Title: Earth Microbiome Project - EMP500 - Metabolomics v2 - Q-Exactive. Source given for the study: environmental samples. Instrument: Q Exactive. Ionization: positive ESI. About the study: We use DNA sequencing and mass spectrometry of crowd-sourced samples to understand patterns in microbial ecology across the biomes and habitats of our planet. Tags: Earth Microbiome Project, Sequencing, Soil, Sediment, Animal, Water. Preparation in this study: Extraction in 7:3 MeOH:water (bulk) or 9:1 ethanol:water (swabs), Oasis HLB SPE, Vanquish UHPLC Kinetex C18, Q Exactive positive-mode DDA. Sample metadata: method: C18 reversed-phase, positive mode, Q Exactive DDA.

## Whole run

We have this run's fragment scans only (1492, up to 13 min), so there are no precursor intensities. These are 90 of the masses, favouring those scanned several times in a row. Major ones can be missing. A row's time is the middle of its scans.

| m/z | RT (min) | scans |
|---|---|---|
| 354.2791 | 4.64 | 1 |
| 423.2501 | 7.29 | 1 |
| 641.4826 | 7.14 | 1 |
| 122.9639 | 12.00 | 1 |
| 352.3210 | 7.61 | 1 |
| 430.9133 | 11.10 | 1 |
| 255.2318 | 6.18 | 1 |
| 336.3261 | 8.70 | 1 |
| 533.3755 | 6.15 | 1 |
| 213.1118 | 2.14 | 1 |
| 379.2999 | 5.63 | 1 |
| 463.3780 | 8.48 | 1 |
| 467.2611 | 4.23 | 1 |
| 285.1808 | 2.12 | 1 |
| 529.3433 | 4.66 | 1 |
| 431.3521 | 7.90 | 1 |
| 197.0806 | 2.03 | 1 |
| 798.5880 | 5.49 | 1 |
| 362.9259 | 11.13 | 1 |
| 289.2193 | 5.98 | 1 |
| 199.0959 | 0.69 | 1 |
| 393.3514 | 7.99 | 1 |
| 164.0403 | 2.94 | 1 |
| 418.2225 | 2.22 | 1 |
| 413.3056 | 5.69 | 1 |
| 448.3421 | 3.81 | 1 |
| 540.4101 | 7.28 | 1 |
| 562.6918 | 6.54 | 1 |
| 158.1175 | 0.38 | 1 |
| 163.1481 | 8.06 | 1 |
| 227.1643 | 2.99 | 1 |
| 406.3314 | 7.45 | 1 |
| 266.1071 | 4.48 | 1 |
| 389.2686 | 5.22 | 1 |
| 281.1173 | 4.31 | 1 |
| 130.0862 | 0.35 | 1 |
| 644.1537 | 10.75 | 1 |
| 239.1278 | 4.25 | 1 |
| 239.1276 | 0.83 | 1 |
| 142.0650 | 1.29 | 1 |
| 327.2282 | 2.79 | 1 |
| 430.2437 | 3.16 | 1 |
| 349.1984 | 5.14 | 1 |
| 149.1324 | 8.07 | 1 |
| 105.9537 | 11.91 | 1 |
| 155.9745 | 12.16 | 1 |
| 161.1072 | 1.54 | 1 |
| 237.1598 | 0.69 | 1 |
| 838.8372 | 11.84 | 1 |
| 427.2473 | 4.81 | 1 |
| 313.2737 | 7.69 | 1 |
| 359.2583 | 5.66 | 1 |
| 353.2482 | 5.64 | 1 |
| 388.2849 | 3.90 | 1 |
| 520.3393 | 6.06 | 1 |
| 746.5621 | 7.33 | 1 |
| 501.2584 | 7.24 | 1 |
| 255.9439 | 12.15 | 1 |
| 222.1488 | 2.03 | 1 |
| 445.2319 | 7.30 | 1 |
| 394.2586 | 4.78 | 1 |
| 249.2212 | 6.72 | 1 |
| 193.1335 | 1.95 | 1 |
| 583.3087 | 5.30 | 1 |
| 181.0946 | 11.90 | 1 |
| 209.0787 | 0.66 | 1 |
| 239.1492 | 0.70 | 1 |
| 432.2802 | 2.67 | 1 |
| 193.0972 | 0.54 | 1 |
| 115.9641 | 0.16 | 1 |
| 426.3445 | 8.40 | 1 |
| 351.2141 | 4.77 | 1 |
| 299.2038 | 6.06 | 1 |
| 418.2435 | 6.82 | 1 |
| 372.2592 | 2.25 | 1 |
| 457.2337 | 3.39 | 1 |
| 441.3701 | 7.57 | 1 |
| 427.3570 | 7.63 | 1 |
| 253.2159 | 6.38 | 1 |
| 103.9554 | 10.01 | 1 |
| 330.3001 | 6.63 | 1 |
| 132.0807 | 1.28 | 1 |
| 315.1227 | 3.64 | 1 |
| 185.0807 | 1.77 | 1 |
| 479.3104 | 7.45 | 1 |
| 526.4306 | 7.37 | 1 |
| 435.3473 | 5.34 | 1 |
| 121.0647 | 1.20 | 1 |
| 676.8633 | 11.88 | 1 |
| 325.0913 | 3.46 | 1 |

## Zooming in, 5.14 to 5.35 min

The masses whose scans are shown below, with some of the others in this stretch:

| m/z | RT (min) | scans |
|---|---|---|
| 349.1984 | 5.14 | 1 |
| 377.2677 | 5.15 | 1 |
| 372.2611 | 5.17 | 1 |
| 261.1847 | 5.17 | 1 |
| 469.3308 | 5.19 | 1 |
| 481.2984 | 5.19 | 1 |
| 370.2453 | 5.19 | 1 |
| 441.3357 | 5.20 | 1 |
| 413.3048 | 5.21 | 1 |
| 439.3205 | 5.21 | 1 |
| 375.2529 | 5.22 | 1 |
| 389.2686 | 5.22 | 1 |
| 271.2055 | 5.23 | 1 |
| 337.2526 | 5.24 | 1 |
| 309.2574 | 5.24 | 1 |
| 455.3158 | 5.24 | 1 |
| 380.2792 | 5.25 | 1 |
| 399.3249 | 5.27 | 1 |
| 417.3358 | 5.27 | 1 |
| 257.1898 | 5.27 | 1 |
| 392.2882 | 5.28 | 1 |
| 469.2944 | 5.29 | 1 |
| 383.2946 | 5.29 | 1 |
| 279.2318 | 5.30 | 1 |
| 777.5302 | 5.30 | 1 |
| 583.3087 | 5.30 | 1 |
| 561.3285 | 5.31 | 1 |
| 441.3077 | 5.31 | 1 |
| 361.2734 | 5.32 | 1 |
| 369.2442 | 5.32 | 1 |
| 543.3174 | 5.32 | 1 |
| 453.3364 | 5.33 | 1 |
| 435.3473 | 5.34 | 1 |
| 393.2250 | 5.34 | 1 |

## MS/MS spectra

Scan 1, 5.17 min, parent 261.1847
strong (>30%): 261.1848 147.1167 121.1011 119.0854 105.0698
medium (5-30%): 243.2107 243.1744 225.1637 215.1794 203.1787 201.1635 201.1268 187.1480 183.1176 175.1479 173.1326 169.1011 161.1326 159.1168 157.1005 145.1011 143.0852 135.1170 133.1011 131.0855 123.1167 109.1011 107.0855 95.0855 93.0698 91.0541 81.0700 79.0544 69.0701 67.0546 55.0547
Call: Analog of Dihydrotestosterone (CC12CCC3C(CCC4CC(=O)CCC43C)C1CCC2O); mass difference -30.0470, -C2H6. 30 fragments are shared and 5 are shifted. So [M+H]+ of C17H24O2. The scaffold is a hypothesis.
Annotated peaks:
- 261.1848 C17H25O2+ precursor
- 243.1744 C17H23O+ loss of H2O
- 225.1637 C17H21+ loss of 2 H2O
- 215.1794 C16H23+ loss of CH2O2
- 203.1787 C15H23+ loss of C2H2O2
- 201.1635 C15H21+ loss of C2H4O2
- 187.1480 C14H19+ loss of C3H6O2
- 183.1176 C14H15+
- 175.1479 C13H19+ loss of C4H6O2
- 173.1326 C13H17+ loss of C4H8O2
- 161.1326 C12H17+
- 159.1168 C12H15+
- 157.1005 C12H13+
- 143.0852 C11H11+
- 135.1170 C10H15+
- 131.0855 C10H11+
- 123.1167 C9H15+
- 119.0854 C9H11+
- 109.1011 C8H13+
- 107.0855 C8H11+
- 105.0698 C8H9+
- 95.0855 C7H11+
- 93.0698 C7H9+
- 91.0541 C7H7+
- 81.0700 C6H9+
- 79.0544 C6H7+
- 69.0701 C5H9+
- 67.0546 C5H7+
- 55.0547 C4H7+

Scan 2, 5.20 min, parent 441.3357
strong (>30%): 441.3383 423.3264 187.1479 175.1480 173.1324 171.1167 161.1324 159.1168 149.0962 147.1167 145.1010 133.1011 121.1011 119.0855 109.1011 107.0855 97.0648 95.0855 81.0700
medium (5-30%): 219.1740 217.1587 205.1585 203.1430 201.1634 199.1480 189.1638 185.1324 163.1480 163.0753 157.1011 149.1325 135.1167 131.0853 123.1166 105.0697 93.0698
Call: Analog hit: Asiatic Acid | CC1CCC2(C(=O)O)CCC3(C)C(=CCC4C5(C)CC(O)C(O)C(C)(CO)C5CCC43C)C2C1C | [M+H-H2O]+ | delta -30.0106 | -CH2O. (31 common, 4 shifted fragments) That gives C29H45O3+. The link is tentative.
Annotated peaks:
- 441.3383 C29H45O3+ precursor
- 423.3264 C29H43O2+ loss of H2O
- 219.1740 C15H23O+
- 217.1587 C15H21O+
- 205.1585 C14H21O+
- 201.1634 C15H21+
- 199.1480 C15H19+
- 189.1638 C14H21+
- 187.1479 C14H19+
- 175.1480 C13H19+
- 173.1324 C13H17+
- 171.1167 C13H15+
- 163.1480 C12H19+
- 161.1324 C12H17+
- 159.1168 C12H15+
- 157.1011 C12H13+
- 149.1325 C11H17+
- 135.1167 C10H15+
- 131.0853 C10H11+
- 119.0855 C9H11+
- 109.1011 C8H13+
- 107.0855 C8H11+
- 105.0697 C8H9+
- 95.0855 C7H11+
- 93.0698 C7H9+
- 81.0700 C6H9+

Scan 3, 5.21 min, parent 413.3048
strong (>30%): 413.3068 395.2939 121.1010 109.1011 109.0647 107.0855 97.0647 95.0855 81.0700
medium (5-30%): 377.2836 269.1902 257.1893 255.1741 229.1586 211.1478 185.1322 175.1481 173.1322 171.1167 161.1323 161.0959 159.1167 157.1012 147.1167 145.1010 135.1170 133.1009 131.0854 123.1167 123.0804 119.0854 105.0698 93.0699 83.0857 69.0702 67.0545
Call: Ion C27H41O3+, likely [M+H]+ of C27H40O3; structure open.
Annotated peaks:
- 413.3068 C27H41O3+ precursor
- 395.2939 C27H39O2+ loss of H2O
- 377.2836 C27H37O+ loss of 2 H2O
- 269.1902 C19H25O+
- 257.1893 C18H25O+
- 255.1741 C18H23O+
- 229.1586 C16H21O+
- 211.1478 C16H19+
- 185.1322 C14H17+
- 175.1481 C13H19+
- 173.1322 C13H17+
- 171.1167 C13H15+
- 161.1323 C12H17+
- 161.0959 C11H13O+
- 159.1167 C12H15+
- 157.1012 C12H13+
- 135.1170 C10H15+
- 131.0854 C10H11+
- 123.1167 C9H15+
- 123.0804 C8H11O+
- 119.0854 C9H11+
- 109.1011 C8H13+
- 109.0647 C7H9O+
- 107.0855 C8H11+
- 105.0698 C8H9+
- 97.0647 C6H9O+
- 95.0855 C7H11+
- 93.0699 C7H9+
- 83.0857 C6H11+
- 81.0700 C6H9+
- 69.0702 C5H9+
- 67.0545 C5H7+

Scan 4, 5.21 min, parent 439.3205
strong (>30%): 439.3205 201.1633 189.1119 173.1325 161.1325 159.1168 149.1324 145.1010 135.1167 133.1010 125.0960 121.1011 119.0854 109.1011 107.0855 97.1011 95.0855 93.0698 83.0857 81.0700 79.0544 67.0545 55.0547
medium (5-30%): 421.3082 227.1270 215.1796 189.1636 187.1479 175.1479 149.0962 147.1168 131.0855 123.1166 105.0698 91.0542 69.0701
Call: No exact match. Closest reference: enoxolone, CC1(C(=O)O)CCC2(C)CCC3(C)C(=CC(=O)C4C5(C)CCC(O)C(C)(C)C5CCC43C)C2C1 ([M+H-H2O]+ 453.3363), shifted by -14.0157 (-CH2). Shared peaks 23, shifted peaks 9. Ion formula C29H43O3+. The formula is firmer than the structure.
Annotated peaks:
- 439.3205 C29H43O3+ precursor
- 201.1633 C15H21+
- 189.1636 C14H21+
- 187.1479 C14H19+
- 175.1479 C13H19+
- 173.1325 C13H17+
- 161.1325 C12H17+
- 159.1168 C12H15+
- 149.1324 C11H17+
- 149.0962 C10H13O+
- 135.1167 C10H15+
- 131.0855 C10H11+
- 123.1166 C9H15+
- 119.0854 C9H11+
- 109.1011 C8H13+
- 107.0855 C8H11+
- 105.0698 C8H9+
- 95.0855 C7H11+
- 93.0698 C7H9+
- 91.0542 C7H7+
- 83.0857 C6H11+
- 81.0700 C6H9+
- 79.0544 C6H7+
- 69.0701 C5H9+
- 67.0545 C5H7+
- 55.0547 C4H7+

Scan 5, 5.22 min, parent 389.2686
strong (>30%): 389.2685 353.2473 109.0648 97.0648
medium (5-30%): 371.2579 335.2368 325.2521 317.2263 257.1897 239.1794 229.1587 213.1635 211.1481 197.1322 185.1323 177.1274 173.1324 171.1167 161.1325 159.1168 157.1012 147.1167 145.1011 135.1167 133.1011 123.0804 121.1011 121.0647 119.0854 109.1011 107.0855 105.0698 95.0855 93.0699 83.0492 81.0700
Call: [M+H]+ of C24H36O4; a weak lead is 12beta-Hydroxy-3-oxochol-4-en-24-oic Acid, CC(CCC(=O)O)C1CCC2C3CCC4=CC(=O)CCC4(C)C3CC(O)C12C or something close to it. Likely class: Steroids and steroid derivatives.
Possible structures for C24H36O4 [M+H]+ (probability):
- 0.34 12beta-Hydroxy-3-oxochol-4-en-24-oic Acid, CC(CCC(=O)O)C1CCC2C3CCC4=CC(=O)CCC4(C)C3CC(O)C12C
- 0.09 7alpha-hydroxy-3-oxochol-4-en-24-oate, CC(CCC(=O)O)C1CCC2C3C(O)CC4=CC(=O)CCC4(C)C3CCC12C
- 0.06 CC(CCC(=O)O)C1CCC2C3CCC4=CC(=O)CCC4(C)C3(O)CCC12C
- 0.06 6beta-Hydroxy-3-oxochol-4-en-24-oic Acid, CC(CCC(=O)O)C1CCC2C3CC(O)C4=CC(=O)CCC4(C)C3CCC12C
- 0.45 other
Annotated peaks:
- 389.2685 C24H37O4+ precursor
- 371.2579 C24H35O3+ loss of H2O
- 353.2473 C24H33O2+ loss of 2 H2O
- 335.2368 C24H31O+ loss of 3 H2O
- 325.2521 C23H33O+ loss of CH2O2 + H2O
- 317.2263 C24H29+
- 257.1897 C18H25O+
- 239.1794 C18H23+
- 229.1587 C16H21O+
- 213.1635 C16H21+
- 211.1481 C16H19+
- 197.1322 C15H17+
- 185.1323 C14H17+
- 177.1274 C12H17O+
- 173.1324 C13H17+
- 171.1167 C13H15+
- 161.1325 C12H17+
- 159.1168 C12H15+
- 157.1012 C12H13+
- 135.1167 C10H15+
- 123.0804 C8H11O+
- 121.0647 C8H9O+
- 119.0854 C9H11+
- 109.1011 C8H13+
- 109.0648 C7H9O+
- 107.0855 C8H11+
- 105.0698 C8H9+
- 97.0648 C6H9O+
- 95.0855 C7H11+
- 93.0699 C7H9+
- 83.0492 C5H7O+
- 81.0700 C6H9+

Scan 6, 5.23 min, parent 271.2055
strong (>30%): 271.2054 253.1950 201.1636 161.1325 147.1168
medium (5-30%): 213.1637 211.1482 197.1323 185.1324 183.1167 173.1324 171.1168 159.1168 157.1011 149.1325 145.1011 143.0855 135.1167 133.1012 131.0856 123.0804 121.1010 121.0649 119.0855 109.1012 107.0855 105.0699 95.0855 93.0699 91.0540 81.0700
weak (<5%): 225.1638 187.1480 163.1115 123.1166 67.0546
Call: The ion is C19H27O+. Likely class: Steroids and steroid derivatives.
Annotated peaks:
- 271.2054 C19H27O+ precursor
- 253.1950 C19H25+ loss of H2O
- 225.1638 C17H21+ loss of C2H6O
- 213.1637 C16H21+ loss of C3H6O
- 211.1482 C16H19+ loss of C3H8O
- 201.1636 C15H21+ loss of C4H6O
- 197.1323 C15H17+ loss of C4H10O
- 187.1480 C14H19+ loss of C5H8O
- 185.1324 C14H17+ loss of C5H10O
- 183.1167 C14H15+ loss of C5H12O
- 173.1324 C13H17+ loss of C6H10O
- 171.1168 C13H15+
- 163.1115 C11H15O+
- 161.1325 C12H17+
- 159.1168 C12H15+
- 157.1011 C12H13+
- 149.1325 C11H17+
- 143.0855 C11H11+
- 135.1167 C10H15+
- 131.0856 C10H11+
- 123.1166 C9H15+
- 123.0804 C8H11O+
- 121.0649 C8H9O+
- 119.0855 C9H11+
- 109.1012 C8H13+
- 107.0855 C8H11+
- 105.0699 C8H9+
- 95.0855 C7H11+
- 93.0699 C7H9+
- 91.0540 C7H7+
- 81.0700 C6H9+
- 67.0546 C5H7+

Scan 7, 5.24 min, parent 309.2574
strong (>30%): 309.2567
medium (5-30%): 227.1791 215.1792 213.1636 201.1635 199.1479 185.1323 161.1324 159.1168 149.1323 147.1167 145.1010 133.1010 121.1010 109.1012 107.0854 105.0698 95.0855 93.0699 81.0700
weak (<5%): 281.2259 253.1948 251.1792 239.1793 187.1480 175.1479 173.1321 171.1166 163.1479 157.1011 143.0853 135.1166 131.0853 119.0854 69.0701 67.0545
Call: The ion is C23H33+. This ion alone may not settle the call.
Annotated peaks:
- 309.2567 C23H33+ precursor
- 281.2259 C21H29+ loss of C2H4
- 253.1948 C19H25+ loss of C4H8
- 251.1792 C19H23+ loss of C4H10
- 239.1793 C18H23+ loss of C5H10
- 227.1791 C17H23+ loss of C6H10
- 215.1792 C16H23+ loss of C7H10
- 213.1636 C16H21+ loss of C7H12
- 201.1635 C15H21+
- 199.1479 C15H19+
- 187.1480 C14H19+
- 185.1323 C14H17+
- 175.1479 C13H19+
- 173.1321 C13H17+
- 171.1166 C13H15+
- 163.1479 C12H19+
- 161.1324 C12H17+
- 159.1168 C12H15+
- 157.1011 C12H13+
- 149.1323 C11H17+
- 143.0853 C11H11+
- 135.1166 C10H15+
- 131.0853 C10H11+
- 119.0854 C9H11+
- 109.1012 C8H13+
- 107.0854 C8H11+
- 105.0698 C8H9+
- 95.0855 C7H11+
- 93.0699 C7H9+
- 81.0700 C6H9+
- 69.0701 C5H9+
- 67.0545 C5H7+

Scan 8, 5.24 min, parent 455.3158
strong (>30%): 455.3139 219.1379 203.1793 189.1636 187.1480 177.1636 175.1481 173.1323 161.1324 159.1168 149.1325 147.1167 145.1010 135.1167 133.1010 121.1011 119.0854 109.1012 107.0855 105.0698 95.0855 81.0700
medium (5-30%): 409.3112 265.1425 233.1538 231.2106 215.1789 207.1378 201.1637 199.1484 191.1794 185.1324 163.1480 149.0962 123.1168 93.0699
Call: The ion is C29H43O4+.
Annotated peaks:
- 455.3139 C29H43O4+ precursor
- 409.3112 C28H41O2+ loss of CH2O2
- 265.1425 C15H21O4+
- 233.1538 C15H21O2+
- 231.2106 C17H27+
- 219.1379 C14H19O2+
- 215.1789 C16H23+
- 207.1378 C13H19O2+
- 203.1793 C15H23+
- 201.1637 C15H21+
- 199.1484 C15H19+
- 191.1794 C14H23+
- 189.1636 C14H21+
- 187.1480 C14H19+
- 185.1324 C14H17+
- 177.1636 C13H21+
- 175.1481 C13H19+
- 173.1323 C13H17+
- 163.1480 C12H19+
- 161.1324 C12H17+
- 159.1168 C12H15+
- 149.1325 C11H17+
- 149.0962 C10H13O+
- 135.1167 C10H15+
- 123.1168 C9H15+
- 119.0854 C9H11+
- 109.1012 C8H13+
- 107.0855 C8H11+
- 105.0698 C8H9+
- 95.0855 C7H11+
- 93.0699 C7H9+
- 81.0700 C6H9+

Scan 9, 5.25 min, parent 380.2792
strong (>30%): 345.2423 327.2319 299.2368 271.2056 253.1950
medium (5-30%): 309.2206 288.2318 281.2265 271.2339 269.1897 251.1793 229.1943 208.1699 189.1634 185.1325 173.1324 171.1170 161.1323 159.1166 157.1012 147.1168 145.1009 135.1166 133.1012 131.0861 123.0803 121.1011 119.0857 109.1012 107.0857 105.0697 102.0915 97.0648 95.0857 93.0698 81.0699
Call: The ion is C22H38NO4+. Likely class: Steroids and steroid derivatives.
Annotated peaks:
- 345.2423 C22H33O3+ loss of H2O + NH3
- 327.2319 C22H31O2+ loss of 2 H2O + NH3
- 309.2206 C22H29O+
- 299.2368 C21H31O+
- 288.2318 C19H30NO+ loss of C3H8O3
- 281.2265 C21H29+
- 271.2056 C19H27O+
- 269.1897 C19H25O+
- 253.1950 C19H25+
- 251.1793 C19H23+
- 229.1943 C17H25+
- 208.1699 C13H22NO+
- 189.1634 C14H21+
- 185.1325 C14H17+
- 173.1324 C13H17+
- 171.1170 C13H15+
- 161.1323 C12H17+
- 159.1166 C12H15+
- 157.1012 C12H13+
- 135.1166 C10H15+
- 131.0861 C10H11+
- 123.0803 C8H11O+
- 119.0857 C9H11+
- 109.1012 C8H13+
- 107.0857 C8H11+
- 105.0697 C8H9+
- 97.0648 C6H9O+
- 95.0857 C7H11+
- 93.0698 C7H9+
- 81.0699 C6H9+

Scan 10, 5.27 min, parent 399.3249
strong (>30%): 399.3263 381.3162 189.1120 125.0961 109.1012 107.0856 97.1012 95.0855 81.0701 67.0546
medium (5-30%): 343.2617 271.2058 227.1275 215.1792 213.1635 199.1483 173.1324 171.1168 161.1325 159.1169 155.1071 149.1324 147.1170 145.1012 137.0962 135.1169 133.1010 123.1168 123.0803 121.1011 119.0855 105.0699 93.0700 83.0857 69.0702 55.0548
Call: The ion is C27H43O2+.
Annotated peaks:
- 399.3263 C27H43O2+ precursor
- 381.3162 C27H41O+ loss of H2O
- 271.2058 C19H27O+
- 215.1792 C16H23+
- 213.1635 C16H21+
- 199.1483 C15H19+
- 173.1324 C13H17+
- 171.1168 C13H15+
- 161.1325 C12H17+
- 159.1169 C12H15+
- 155.1071 C9H15O2+
- 149.1324 C11H17+
- 137.0962 C9H13O+
- 135.1169 C10H15+
- 125.0961 C8H13O+
- 123.1168 C9H15+
- 123.0803 C8H11O+
- 119.0855 C9H11+
- 109.1012 C8H13+
- 107.0856 C8H11+
- 105.0699 C8H9+
- 97.1012 C7H13+
- 95.0855 C7H11+
- 93.0700 C7H9+
- 83.0857 C6H11+
- 81.0701 C6H9+
- 69.0702 C5H9+
- 67.0546 C5H7+
- 55.0548 C4H7+

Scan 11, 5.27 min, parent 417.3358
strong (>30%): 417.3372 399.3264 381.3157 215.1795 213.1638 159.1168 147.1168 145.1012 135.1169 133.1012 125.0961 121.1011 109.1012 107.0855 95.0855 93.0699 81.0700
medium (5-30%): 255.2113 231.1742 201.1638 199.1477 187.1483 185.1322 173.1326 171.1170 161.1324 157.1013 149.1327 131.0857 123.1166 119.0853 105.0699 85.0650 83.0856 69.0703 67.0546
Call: The ion is C27H45O3+. Likely class: Steroids and steroid derivatives.
Annotated peaks:
- 417.3372 C27H45O3+ precursor
- 399.3264 C27H43O2+ loss of H2O
- 381.3157 C27H41O+ loss of 2 H2O
- 255.2113 C19H27+
- 231.1742 C16H23O+
- 215.1795 C16H23+
- 213.1638 C16H21+
- 201.1638 C15H21+
- 199.1477 C15H19+
- 187.1483 C14H19+
- 185.1322 C14H17+
- 173.1326 C13H17+
- 171.1170 C13H15+
- 161.1324 C12H17+
- 159.1168 C12H15+
- 157.1013 C12H13+
- 149.1327 C11H17+
- 135.1169 C10H15+
- 131.0857 C10H11+
- 125.0961 C8H13O+
- 123.1166 C9H15+
- 119.0853 C9H11+
- 109.1012 C8H13+
- 107.0855 C8H11+
- 105.0699 C8H9+
- 95.0855 C7H11+
- 93.0699 C7H9+
- 85.0650 C5H9O+
- 83.0856 C6H11+
- 81.0700 C6H9+
- 69.0703 C5H9+
- 67.0546 C5H7+

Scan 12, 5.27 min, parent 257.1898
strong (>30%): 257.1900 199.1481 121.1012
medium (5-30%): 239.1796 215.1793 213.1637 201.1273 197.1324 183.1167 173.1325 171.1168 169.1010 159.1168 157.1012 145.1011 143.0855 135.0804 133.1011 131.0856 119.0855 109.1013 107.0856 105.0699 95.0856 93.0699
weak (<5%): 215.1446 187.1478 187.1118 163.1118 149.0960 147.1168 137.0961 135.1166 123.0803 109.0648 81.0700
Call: The ion is C18H25O+. Likely class: Prenol lipids.
Annotated peaks:
- 257.1900 C18H25O+ precursor
- 239.1796 C18H23+ loss of H2O
- 215.1793 C16H23+ loss of C2H2O
- 213.1637 C16H21+ loss of C2H4O
- 201.1273 C14H17O+ loss of C4H8
- 199.1481 C15H19+ loss of C3H6O
- 197.1324 C15H17+ loss of C3H8O
- 187.1478 C14H19+ loss of C4H6O
- 187.1118 C13H15O+ loss of C5H10
- 183.1167 C14H15+ loss of C4H10O
- 173.1325 C13H17+ loss of C5H8O
- 171.1168 C13H15+ loss of C5H10O
- 169.1010 C13H13+ loss of C5H12O
- 163.1118 C11H15O+ loss of C7H10
- 159.1168 C12H15+ loss of C6H10O
- 157.1012 C12H13+
- 149.0960 C10H13O+
- 143.0855 C11H11+
- 137.0961 C9H13O+
- 135.1166 C10H15+
- 135.0804 C9H11O+
- 131.0856 C10H11+
- 119.0855 C9H11+
- 109.1013 C8H13+
- 109.0648 C7H9O+
- 107.0856 C8H11+
- 105.0699 C8H9+
- 95.0856 C7H11+
- 93.0699 C7H9+
- 81.0700 C6H9+

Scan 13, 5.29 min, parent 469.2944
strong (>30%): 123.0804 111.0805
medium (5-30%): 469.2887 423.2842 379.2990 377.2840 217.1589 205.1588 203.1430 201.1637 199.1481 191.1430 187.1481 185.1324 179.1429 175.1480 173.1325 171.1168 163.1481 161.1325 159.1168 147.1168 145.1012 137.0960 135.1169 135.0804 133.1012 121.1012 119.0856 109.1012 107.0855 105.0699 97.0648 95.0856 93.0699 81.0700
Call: The ion is C29H41O5+.
Annotated peaks:
- 379.2990 C27H39O+ loss of C2H2O4
- 377.2840 C27H37O+ loss of C2H4O4
- 217.1589 C15H21O+
- 205.1588 C14H21O+
- 203.1430 C14H19O+
- 201.1637 C15H21+
- 199.1481 C15H19+
- 191.1430 C13H19O+
- 187.1481 C14H19+
- 185.1324 C14H17+
- 179.1429 C12H19O+
- 175.1480 C13H19+
- 173.1325 C13H17+
- 171.1168 C13H15+
- 163.1481 C12H19+
- 161.1325 C12H17+
- 159.1168 C12H15+
- 137.0960 C9H13O+
- 135.1169 C10H15+
- 135.0804 C9H11O+
- 123.0804 C8H11O+
- 119.0856 C9H11+
- 111.0805 C7H11O+
- 109.1012 C8H13+
- 107.0855 C8H11+
- 105.0699 C8H9+
- 97.0648 C6H9O+
- 95.0856 C7H11+
- 93.0699 C7H9+
- 81.0700 C6H9+

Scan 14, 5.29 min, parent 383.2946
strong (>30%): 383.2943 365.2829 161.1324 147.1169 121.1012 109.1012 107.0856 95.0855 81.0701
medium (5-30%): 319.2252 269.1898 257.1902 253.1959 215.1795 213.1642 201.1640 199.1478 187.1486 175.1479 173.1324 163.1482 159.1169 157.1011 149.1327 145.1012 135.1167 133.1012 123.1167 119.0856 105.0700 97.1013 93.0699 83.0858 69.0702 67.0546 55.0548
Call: The ion is C26H39O2+.
Annotated peaks:
- 383.2943 C26H39O2+ precursor
- 365.2829 C26H37O+ loss of H2O
- 269.1898 C19H25O+
- 257.1902 C18H25O+
- 253.1959 C19H25+
- 215.1795 C16H23+
- 213.1642 C16H21+
- 201.1640 C15H21+
- 199.1478 C15H19+
- 187.1486 C14H19+
- 175.1479 C13H19+
- 173.1324 C13H17+
- 163.1482 C12H19+
- 161.1324 C12H17+
- 159.1169 C12H15+
- 157.1011 C12H13+
- 149.1327 C11H17+
- 135.1167 C10H15+
- 123.1167 C9H15+
- 119.0856 C9H11+
- 109.1012 C8H13+
- 107.0856 C8H11+
- 105.0700 C8H9+
- 97.1013 C7H13+
- 95.0855 C7H11+
- 93.0699 C7H9+
- 83.0858 C6H11+
- 81.0701 C6H9+
- 69.0702 C5H9+
- 67.0546 C5H7+
- 55.0548 C4H7+

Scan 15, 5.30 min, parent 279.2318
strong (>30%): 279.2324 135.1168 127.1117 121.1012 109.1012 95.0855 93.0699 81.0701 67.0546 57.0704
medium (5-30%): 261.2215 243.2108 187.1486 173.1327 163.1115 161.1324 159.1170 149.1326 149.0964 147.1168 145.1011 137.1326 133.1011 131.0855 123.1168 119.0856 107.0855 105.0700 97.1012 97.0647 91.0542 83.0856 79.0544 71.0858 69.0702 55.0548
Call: The ion is C18H31O2+. Likely class: Fatty Acyls.
Annotated peaks:
- 279.2324 C18H31O2+ precursor
- 261.2215 C18H29O+ loss of H2O
- 243.2108 C18H27+ loss of 2 H2O
- 163.1115 C11H15O+
- 161.1324 C12H17+
- 149.1326 C11H17+
- 149.0964 C10H13O+
- 137.1326 C10H17+
- 135.1168 C10H15+
- 131.0855 C10H11+
- 127.1117 C8H15O+
- 123.1168 C9H15+
- 119.0856 C9H11+
- 109.1012 C8H13+
- 107.0855 C8H11+
- 105.0700 C8H9+
- 97.1012 C7H13+
- 97.0647 C6H9O+
- 95.0855 C7H11+
- 93.0699 C7H9+
- 91.0542 C7H7+
- 83.0856 C6H11+
- 81.0701 C6H9+
- 79.0544 C6H7+
- 71.0858 C5H11+
- 69.0702 C5H9+
- 67.0546 C5H7+
- 57.0704 C4H9+
- 55.0548 C4H7+

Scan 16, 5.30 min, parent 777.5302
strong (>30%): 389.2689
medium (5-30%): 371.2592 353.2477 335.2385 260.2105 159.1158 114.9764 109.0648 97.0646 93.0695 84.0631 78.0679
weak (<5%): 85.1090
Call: Elutes with scan 5, and together they fit one molecule, C24H36O4, as [M+H]+ there and [2M+H]+ here. The ion is then C48H73O8+.
Annotated peaks:
- 389.2689 C24H37O4+
- 371.2592 C24H35O3+
- 353.2477 C24H33O2+
- 159.1158 C12H15+
- 109.0648 C7H9O+
- 97.0646 C6H9O+
- 93.0695 C7H9+

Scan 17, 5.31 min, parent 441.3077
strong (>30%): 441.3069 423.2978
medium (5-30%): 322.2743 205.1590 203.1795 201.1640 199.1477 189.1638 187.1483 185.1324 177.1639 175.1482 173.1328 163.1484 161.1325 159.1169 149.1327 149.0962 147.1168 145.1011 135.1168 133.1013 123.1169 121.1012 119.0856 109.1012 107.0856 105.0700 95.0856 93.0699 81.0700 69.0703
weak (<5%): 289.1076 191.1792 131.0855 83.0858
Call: Best ion formula, uncertain: C22H41N4O5+. This ion alone may not settle the call.
Annotated peaks:
- 441.3069 C22H41N4O5+ precursor
- 423.2978 C22H39N4O4+ loss of H2O
- 322.2743 C20H36NO2+
- 205.1590 C14H21O+
- 203.1795 C15H23+
- 201.1640 C15H21+
- 199.1477 C15H19+
- 191.1792 C14H23+
- 189.1638 C14H21+
- 187.1483 C14H19+
- 185.1324 C14H17+
- 177.1639 C13H21+
- 175.1482 C13H19+
- 173.1328 C13H17+
- 163.1484 C12H19+
- 161.1325 C12H17+
- 159.1169 C12H15+
- 149.1327 C11H17+
- 149.0962 C10H13O+
- 135.1168 C10H15+
- 131.0855 C10H11+
- 123.1169 C9H15+
- 119.0856 C9H11+
- 109.1012 C8H13+
- 107.0856 C8H11+
- 105.0700 C8H9+
- 95.0856 C7H11+
- 93.0699 C7H9+
- 83.0858 C6H11+
- 81.0700 C6H9+
- 69.0703 C5H9+

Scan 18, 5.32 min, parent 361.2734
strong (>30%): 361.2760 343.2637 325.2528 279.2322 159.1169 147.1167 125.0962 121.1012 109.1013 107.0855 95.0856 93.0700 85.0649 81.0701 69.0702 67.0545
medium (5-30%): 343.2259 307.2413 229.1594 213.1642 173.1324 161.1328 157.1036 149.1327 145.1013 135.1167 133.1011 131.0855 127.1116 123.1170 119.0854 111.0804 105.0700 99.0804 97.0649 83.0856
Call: The ion is C23H37O3+.
Annotated peaks:
- 361.2760 C23H37O3+ precursor
- 343.2637 C23H35O2+ loss of H2O
- 325.2528 C23H33O+ loss of 2 H2O
- 307.2413 C23H31+ loss of 3 H2O
- 279.2322 C18H31O2+ loss of C5H6O
- 229.1594 C16H21O+
- 213.1642 C16H21+
- 173.1324 C13H17+
- 161.1328 C12H17+
- 159.1169 C12H15+
- 149.1327 C11H17+
- 135.1167 C10H15+
- 131.0855 C10H11+
- 127.1116 C8H15O+
- 125.0962 C8H13O+
- 123.1170 C9H15+
- 119.0854 C9H11+
- 111.0804 C7H11O+
- 109.1013 C8H13+
- 107.0855 C8H11+
- 105.0700 C8H9+
- 99.0804 C6H11O+
- 97.0649 C6H9O+
- 95.0856 C7H11+
- 93.0700 C7H9+
- 85.0649 C5H9O+
- 83.0856 C6H11+
- 81.0701 C6H9+
- 69.0702 C5H9+
- 67.0545 C5H7+

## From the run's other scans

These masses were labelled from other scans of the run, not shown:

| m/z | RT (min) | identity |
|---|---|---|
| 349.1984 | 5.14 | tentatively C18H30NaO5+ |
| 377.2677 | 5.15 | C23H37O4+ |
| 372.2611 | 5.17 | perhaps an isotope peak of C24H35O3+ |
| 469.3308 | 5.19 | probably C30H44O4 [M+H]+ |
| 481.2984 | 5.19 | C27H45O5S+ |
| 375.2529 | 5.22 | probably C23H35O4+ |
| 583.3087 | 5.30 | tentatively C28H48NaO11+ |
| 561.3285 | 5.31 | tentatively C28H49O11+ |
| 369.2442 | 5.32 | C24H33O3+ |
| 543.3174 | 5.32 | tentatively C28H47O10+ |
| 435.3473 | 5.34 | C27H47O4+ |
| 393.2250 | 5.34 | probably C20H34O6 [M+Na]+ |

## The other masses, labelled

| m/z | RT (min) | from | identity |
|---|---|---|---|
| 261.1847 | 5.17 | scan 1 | probably C17H24O2 [M+H]+ |
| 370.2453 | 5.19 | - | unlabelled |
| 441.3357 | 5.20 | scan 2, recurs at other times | C29H45O3+ (perhaps background, or a peak's tail) |
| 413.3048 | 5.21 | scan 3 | probably C27H40O3 [M+H]+ |
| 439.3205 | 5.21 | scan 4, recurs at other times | C29H43O3+ (perhaps background, or a peak's tail) |
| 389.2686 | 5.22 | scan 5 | tentatively 12beta-Hydroxy-3-oxochol-4-en-24-oic Acid or an isomer, C24H36O4 [M+H]+ |
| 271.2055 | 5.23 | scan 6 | C19H27O+ |
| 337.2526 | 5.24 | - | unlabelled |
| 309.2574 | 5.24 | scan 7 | probably C23H33+ |
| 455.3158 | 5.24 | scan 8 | C29H43O4+ |
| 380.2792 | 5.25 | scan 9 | C22H38NO4+ |
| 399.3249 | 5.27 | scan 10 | C27H43O2+ |
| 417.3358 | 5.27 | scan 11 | C27H45O3+ |
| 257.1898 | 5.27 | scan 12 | C18H25O+ |
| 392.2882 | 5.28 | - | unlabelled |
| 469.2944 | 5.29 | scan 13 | C29H41O5+ |
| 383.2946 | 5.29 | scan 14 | C26H39O2+ |
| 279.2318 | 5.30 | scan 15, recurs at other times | C18H31O2+ (perhaps background, or a peak's tail) |
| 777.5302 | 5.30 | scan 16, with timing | probably [2M+H]+ of the molecule that gives 389.2686 (tentatively 12beta-Hydroxy-3-oxochol-4-en-24-oic Acid or an isomer) |
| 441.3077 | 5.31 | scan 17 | tentatively C22H41N4O5+ |
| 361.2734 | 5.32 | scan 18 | C23H37O3+ |
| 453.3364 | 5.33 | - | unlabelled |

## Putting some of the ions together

- At 5.22 min, 2 masses probably come from one molecule, tentatively 12beta-Hydroxy-3-oxochol-4-en-24-oic Acid or an isomer (C24H36O4): 389.2686 [M+H]+ and 777.5302 [2M+H]+.